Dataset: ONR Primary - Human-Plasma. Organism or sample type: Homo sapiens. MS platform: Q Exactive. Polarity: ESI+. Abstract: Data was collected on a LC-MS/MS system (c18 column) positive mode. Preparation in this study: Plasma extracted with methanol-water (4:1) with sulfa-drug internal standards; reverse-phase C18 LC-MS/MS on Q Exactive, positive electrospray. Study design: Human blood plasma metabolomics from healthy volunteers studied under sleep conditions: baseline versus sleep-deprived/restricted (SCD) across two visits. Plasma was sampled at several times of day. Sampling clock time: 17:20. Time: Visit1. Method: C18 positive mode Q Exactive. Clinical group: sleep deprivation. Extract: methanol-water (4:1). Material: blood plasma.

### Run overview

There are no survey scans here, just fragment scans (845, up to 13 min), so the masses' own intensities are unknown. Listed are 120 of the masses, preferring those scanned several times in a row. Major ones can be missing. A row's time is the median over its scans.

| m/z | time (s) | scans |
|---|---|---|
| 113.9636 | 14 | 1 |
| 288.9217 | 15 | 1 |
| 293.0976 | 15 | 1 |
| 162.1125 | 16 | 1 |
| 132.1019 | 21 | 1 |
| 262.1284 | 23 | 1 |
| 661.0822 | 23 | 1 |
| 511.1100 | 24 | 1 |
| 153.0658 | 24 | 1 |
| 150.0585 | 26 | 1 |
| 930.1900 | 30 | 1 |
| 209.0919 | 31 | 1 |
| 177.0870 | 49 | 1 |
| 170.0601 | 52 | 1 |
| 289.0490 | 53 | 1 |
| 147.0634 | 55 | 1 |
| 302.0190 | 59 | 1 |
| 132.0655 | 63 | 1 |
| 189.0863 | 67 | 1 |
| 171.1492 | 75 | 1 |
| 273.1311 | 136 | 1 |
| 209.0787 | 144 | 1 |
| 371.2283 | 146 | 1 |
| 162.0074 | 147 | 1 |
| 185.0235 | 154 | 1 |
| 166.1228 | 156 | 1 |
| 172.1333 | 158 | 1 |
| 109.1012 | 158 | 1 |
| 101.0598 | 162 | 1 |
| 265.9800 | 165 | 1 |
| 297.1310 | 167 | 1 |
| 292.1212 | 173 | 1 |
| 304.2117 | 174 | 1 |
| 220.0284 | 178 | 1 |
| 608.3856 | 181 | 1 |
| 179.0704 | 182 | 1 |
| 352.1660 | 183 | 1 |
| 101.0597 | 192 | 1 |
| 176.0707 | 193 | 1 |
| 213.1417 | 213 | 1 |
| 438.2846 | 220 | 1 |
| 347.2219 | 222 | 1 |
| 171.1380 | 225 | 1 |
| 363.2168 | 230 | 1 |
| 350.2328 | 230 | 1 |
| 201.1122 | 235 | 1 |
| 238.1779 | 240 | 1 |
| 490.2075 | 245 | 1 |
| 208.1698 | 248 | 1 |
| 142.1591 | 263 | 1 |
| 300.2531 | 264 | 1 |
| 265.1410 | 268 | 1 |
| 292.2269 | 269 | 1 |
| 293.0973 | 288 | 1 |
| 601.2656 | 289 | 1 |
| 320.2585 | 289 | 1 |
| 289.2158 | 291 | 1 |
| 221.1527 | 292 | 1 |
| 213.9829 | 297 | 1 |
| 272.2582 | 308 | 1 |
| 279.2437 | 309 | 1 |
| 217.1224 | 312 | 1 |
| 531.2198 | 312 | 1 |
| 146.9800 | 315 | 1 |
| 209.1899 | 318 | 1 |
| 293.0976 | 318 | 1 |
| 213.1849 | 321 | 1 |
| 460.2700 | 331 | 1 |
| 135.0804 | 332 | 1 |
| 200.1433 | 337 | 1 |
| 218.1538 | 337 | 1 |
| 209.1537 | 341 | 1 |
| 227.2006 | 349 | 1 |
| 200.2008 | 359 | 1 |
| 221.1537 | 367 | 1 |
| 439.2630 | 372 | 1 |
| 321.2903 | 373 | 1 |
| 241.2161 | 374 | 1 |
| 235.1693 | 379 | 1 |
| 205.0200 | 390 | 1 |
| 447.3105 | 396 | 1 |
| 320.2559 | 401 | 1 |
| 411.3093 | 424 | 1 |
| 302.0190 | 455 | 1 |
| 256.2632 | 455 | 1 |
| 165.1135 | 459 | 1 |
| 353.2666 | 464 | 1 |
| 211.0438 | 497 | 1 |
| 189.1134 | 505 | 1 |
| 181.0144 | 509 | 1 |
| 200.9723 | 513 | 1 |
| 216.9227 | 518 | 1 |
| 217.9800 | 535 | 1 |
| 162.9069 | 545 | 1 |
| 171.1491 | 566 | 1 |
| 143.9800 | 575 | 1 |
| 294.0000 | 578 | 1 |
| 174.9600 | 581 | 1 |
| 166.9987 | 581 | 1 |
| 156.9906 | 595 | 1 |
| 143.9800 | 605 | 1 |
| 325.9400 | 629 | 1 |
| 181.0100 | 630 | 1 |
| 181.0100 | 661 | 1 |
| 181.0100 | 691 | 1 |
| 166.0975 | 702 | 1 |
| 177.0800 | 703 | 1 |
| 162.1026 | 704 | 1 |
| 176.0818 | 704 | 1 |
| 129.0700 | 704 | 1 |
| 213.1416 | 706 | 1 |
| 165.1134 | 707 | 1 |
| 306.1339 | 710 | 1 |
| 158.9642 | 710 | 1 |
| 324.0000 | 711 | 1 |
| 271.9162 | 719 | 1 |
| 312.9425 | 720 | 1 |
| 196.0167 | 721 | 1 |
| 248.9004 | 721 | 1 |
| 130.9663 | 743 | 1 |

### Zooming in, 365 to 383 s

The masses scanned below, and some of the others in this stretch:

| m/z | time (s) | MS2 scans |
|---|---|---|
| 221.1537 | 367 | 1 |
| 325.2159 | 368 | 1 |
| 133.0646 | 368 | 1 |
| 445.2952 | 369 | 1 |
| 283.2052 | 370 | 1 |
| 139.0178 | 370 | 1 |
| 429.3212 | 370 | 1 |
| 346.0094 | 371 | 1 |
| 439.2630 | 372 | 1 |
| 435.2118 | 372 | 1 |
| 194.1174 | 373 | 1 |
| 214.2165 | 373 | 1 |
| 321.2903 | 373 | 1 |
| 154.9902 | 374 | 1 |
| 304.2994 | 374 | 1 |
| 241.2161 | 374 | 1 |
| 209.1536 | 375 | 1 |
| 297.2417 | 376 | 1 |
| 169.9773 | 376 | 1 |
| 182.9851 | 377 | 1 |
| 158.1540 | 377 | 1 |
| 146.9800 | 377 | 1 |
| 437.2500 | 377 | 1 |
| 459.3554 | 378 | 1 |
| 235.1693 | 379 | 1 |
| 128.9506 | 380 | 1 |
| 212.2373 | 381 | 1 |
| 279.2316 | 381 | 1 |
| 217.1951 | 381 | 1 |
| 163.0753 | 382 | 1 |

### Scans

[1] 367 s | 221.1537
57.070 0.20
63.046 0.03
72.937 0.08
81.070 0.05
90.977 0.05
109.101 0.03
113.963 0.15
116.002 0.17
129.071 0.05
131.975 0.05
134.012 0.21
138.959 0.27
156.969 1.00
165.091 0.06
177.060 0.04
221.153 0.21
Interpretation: Tentative composition C14H21O2+. A better scan would help confirm this. Some main peaks are unassigned, so the spectrum may be mixed.

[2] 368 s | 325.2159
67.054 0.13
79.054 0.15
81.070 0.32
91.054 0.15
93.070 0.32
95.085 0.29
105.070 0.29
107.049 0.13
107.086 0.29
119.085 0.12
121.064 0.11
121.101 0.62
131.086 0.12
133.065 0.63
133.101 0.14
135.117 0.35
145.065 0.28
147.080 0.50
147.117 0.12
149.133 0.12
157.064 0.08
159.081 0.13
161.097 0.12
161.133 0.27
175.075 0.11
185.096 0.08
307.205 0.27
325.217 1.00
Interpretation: Composition C22H29O2+; not identified further. (p = 1.00).
Peaks:
  67.054 = C5H7+
  79.054 = C6H7+
  81.070 = C6H9+
  91.054 = C7H7+
  93.070 = C7H9+
  95.085 = C7H11+
  105.070 = C8H9+
  107.049 = C7H7O+
  107.086 = C8H11+
  119.085 = C9H11+
  121.064 = C8H9O+
  121.101 = C9H13+
  131.086 = C10H11+ (loss of C12H18O2)
  133.065 = C9H9O+ (loss of C13H20O)
  133.101 = C10H13+ (loss of C12H16O2)
  135.117 = C10H15+ (loss of C12H14O2)
  145.065 = C10H9O+ (loss of C12H20O)
  147.080 = C10H11O+ (loss of C12H18O)
  147.117 = C11H15+ (loss of C11H14O2)
  149.133 = C11H17+ (loss of C11H12O2)
  157.064 = C11H9O+ (loss of C11H20O)
  159.081 = C11H11O+ (loss of C11H18O)
  161.097 = C11H13O+ (loss of C11H16O)
  161.133 = C12H17+ (loss of C10H12O2)
  175.075 = C11H11O2+ (loss of C11H18)
  185.096 = C13H13O+ (loss of C9H16O)
  307.205 = C22H27O+ (loss of H2O)
  325.217 = C22H29O2+ precursor

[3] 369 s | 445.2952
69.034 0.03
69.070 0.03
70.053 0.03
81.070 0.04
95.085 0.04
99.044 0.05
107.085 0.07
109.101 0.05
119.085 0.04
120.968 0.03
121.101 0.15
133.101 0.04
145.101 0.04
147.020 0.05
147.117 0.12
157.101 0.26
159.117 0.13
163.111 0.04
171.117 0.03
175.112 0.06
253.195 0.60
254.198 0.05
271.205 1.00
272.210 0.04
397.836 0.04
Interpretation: Likely formula C27H40O5 ([M+H]+, ion C27H41O5+). (p = 0.96). Class: Steroids and steroid derivatives.
Peaks:
  95.085 = C7H11+
  99.044 = C5H7O2+
  107.085 = C8H11+
  109.101 = C8H13+
  119.085 = C9H11+
  121.101 = C9H13+
  133.101 = C10H13+
  147.117 = C11H15+
  157.101 = C12H13+
  159.117 = C12H15+
  175.112 = C12H15O+
  253.195 = C19H25+ (loss of C8H16O5)
  271.205 = C19H27O+ (loss of C8H14O4)

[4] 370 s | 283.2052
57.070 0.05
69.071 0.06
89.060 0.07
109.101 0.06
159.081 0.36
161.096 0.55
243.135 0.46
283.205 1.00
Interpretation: Tentative composition C20H27O+. (p = 0.51).
Peaks:
  57.070 = C4H9+
  69.071 = C5H9+
  109.101 = C8H13+ (loss of C12H14O)
  159.081 = C11H11O+ (loss of C9H16)
  161.096 = C11H13O+ (loss of C9H14)
  283.205 = C20H27O+ precursor

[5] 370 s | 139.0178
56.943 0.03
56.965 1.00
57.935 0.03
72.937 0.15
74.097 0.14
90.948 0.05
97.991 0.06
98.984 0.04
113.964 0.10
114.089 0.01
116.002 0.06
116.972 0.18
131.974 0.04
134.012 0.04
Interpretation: Reads as inorganic or metal-containing ion. (p = 0.80)

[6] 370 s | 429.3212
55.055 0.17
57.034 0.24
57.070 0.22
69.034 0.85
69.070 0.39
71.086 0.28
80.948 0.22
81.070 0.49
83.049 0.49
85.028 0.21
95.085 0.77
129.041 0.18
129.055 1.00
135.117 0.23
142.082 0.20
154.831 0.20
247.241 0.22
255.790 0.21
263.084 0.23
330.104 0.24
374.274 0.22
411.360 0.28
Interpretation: Tentative composition C24H45O6+. (p = 0.87).
Peaks:
  55.055 = C4H7+
  57.034 = C3H5O+
  57.070 = C4H9+
  69.034 = C4H5O+
  69.070 = C5H9+
  71.086 = C5H11+
  81.070 = C6H9+
  83.049 = C5H7O+
  85.028 = C4H5O2+
  95.085 = C7H11+
  129.055 = C6H9O3+
  135.117 = C10H15+

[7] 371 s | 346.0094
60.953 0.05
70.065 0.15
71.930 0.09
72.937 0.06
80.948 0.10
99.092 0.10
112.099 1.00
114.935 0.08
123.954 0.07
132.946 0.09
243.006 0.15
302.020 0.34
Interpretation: Neutral losses: CO2 to 302.020. Small ions: 99.092 C5H11N2+, 70.065 C4H8N+. Formula: undetermined. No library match.

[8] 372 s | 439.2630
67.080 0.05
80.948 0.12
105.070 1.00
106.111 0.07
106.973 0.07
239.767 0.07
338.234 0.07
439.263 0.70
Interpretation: Small ions: 105.070 C8H9+. Tentative formulas, best first: C31H35O2+ 0.11. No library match.

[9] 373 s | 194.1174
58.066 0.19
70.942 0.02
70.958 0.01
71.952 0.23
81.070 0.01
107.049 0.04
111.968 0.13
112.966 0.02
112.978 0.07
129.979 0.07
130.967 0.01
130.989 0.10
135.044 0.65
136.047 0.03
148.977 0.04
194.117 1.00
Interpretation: Likely formula C11H16NO2 ([M]+, ion C11H16NO2+). (p = 0.81).
Peaks:
  58.066 = C3H8N+ (loss of C8H8O2)
  107.049 = C7H7O+ (loss of C4H9NO)
  135.044 = C8H7O2+ (loss of C3H9N)
  194.117 = C11H16NO2+ precursor
Structure candidates for C11H16NO2 [M]+, most likely first:
  48% (4-carboxyphenyl)methyl-trimethylazanium, C[N+](C)(C)Cc1ccc(C(=O)O)cc1
  3% (3-carboxyphenyl)methyl-trimethylazanium, C[N+](C)(C)Cc1cccc(C(=O)O)c1
  49% none of these

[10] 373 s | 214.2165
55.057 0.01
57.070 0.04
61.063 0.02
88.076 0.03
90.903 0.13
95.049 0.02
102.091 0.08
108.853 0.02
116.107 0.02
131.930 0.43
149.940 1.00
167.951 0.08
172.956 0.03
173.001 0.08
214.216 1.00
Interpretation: Reads as inorganic or metal-containing ion. (p = 0.80)

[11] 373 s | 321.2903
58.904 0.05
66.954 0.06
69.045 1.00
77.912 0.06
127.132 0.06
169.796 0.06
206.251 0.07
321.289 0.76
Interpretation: Tentative composition C20H37N2O+. (p = 0.82).
Peaks:
  69.045 = C3H5N2+
  321.289 = C20H37N2O+ precursor

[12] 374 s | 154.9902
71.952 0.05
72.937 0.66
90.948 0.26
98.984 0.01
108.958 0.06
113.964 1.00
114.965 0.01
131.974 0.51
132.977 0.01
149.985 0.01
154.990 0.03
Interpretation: Reads as inorganic or metal-containing ion. (p = 0.80)

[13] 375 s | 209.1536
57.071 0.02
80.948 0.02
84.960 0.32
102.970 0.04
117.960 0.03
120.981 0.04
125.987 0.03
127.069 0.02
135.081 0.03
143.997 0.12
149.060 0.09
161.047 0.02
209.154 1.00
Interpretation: Composition C13H21O2+; not identified further. A better scan would help confirm this.

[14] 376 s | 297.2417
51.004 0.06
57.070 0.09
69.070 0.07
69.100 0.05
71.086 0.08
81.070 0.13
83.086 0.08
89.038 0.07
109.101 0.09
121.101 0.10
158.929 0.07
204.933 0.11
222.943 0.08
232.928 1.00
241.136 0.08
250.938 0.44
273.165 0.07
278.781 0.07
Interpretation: Reads as inorganic or metal-containing ion. (p = 0.80)

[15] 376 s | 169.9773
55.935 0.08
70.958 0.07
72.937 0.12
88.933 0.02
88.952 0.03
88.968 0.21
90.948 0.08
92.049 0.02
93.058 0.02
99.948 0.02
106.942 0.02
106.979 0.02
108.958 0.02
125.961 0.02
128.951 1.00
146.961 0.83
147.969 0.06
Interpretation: Reads as inorganic or metal-containing ion. (p = 0.80)

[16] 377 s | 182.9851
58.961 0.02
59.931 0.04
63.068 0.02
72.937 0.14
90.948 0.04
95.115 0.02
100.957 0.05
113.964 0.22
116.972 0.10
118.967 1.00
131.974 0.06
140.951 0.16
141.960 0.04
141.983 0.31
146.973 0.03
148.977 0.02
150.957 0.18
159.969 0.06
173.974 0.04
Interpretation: Reads as inorganic or metal-containing ion. (p = 0.80)

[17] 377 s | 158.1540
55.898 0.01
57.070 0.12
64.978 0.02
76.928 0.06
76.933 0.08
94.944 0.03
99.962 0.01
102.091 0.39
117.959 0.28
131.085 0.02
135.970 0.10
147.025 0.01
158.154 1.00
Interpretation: Likely formula C9H19NO ([M+H]+, ion C9H20NO+).

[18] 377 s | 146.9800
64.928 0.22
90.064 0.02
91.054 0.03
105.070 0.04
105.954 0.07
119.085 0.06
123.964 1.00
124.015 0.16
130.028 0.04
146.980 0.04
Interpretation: Reads as inorganic or metal-containing ion. (p = 0.80)

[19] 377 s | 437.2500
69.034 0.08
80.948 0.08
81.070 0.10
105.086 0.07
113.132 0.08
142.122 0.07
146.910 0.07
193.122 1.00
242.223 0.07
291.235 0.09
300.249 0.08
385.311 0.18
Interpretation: Small ions: 113.132 C8H17+, 81.070 C6H9+, 69.034 C4H5O+. Formula: undetermined. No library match.

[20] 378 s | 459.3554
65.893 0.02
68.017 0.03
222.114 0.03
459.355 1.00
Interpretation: Tentative composition C26H48N2NaO3+. Another ion of the same compound would help confirm this.

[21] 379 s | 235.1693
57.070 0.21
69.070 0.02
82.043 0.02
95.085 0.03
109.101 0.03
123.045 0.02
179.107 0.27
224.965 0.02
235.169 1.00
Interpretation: [M+H]+ of C15H22O2, probably 3,5-Ditert-butyl-4-hydroxybenzaldehyde, CC(C)(C)c1cc(C=O)cc(C(C)(C)C)c1O. (p = 0.87).
Peaks:
  57.070 = C4H9+ (loss of C11H14O2)
  69.070 = C5H9+ (loss of C10H14O2)
  95.085 = C7H11+ (loss of C8H12O2)
  109.101 = C8H13+ (loss of C7H10O2)
  123.045 = C7H7O2+ (loss of C8H16)
  179.107 = C11H15O2+ (loss of C4H8)
  235.169 = C15H23O2+ precursor
Structure candidates for C15H22O2 [M+H]+, most likely first:
  87% 3,5-Ditert-butyl-4-hydroxybenzaldehyde, CC(C)(C)c1cc(C=O)cc(C(C)(C)C)c1O
  6% 3,5-Di-tert-butylsalicylaldehyde, CC(C)(C)c1cc(C=O)c(O)c(C(C)(C)C)c1
  7% none of these

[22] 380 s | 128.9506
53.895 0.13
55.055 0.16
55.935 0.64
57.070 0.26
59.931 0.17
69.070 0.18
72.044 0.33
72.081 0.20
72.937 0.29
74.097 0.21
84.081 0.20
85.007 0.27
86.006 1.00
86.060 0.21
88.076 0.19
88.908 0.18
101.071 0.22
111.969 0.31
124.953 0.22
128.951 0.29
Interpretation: Reads as inorganic or metal-containing ion. A better scan would help confirm this. (p = 0.78)

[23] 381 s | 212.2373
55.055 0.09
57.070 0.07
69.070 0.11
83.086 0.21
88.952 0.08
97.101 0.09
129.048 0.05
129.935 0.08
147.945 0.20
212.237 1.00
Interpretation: Composition C14H30N+; not identified further. (p = 1.00).
Peaks:
  55.055 = C4H7+ (loss of C10H23N)
  57.070 = C4H9+ (loss of C10H21N)
  69.070 = C5H9+ (loss of C9H21N)
  83.086 = C6H11+ (loss of C8H19N)
  97.101 = C7H13+ (loss of C7H17N)
  212.237 = C14H30N+ precursor

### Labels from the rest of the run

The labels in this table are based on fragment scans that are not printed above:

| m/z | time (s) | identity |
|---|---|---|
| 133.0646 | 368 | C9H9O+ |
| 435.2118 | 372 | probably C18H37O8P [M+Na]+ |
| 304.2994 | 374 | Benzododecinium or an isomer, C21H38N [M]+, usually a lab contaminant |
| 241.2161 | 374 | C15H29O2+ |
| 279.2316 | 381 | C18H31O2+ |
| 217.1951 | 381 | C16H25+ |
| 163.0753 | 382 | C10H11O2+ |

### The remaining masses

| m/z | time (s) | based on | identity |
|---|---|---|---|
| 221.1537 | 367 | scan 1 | tentatively C14H21O2+ (the spectrum may be mixed) |
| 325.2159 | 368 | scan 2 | C22H29O2+ |
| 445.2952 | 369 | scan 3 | probably C27H40O5 [M+H]+ |
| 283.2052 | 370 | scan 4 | tentatively C20H27O+ |
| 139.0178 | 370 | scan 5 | probably an inorganic or metal-containing ion |
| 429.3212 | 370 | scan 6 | tentatively C24H45O6+ |
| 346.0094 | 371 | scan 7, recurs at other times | unknown (perhaps background, or a peak's tail) |
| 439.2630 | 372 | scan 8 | unknown |
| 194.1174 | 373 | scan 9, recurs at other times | probably C11H16NO2 [M]+ (perhaps background, or a peak's tail) |
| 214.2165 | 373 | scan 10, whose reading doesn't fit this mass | unknown |
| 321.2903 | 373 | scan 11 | tentatively C20H37N2O+ |
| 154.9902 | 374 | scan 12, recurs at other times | probably an inorganic or metal-containing ion (perhaps background, or a peak's tail) |
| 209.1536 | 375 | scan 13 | probably C13H21O2+ |
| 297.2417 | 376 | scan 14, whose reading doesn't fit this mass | unknown |
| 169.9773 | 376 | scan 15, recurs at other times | probably an inorganic or metal-containing ion (perhaps background, or a peak's tail) |
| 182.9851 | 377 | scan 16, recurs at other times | probably an inorganic or metal-containing ion (perhaps background, or a peak's tail) |
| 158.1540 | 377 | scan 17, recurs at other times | probably C9H19NO [M+H]+ (perhaps background, or a peak's tail) |
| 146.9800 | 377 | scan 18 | probably an inorganic or metal-containing ion |
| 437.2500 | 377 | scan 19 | unknown |
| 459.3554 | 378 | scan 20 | tentatively C26H48N2NaO3+ |
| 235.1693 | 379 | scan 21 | likely 3,5-Ditert-butyl-4-hydroxybenzaldehyde, C15H22O2 [M+H]+, usually a lab contaminant |
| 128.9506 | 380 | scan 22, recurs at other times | probably an inorganic or metal-containing ion (perhaps background, or a peak's tail) |
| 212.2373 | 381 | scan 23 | C14H30N+ |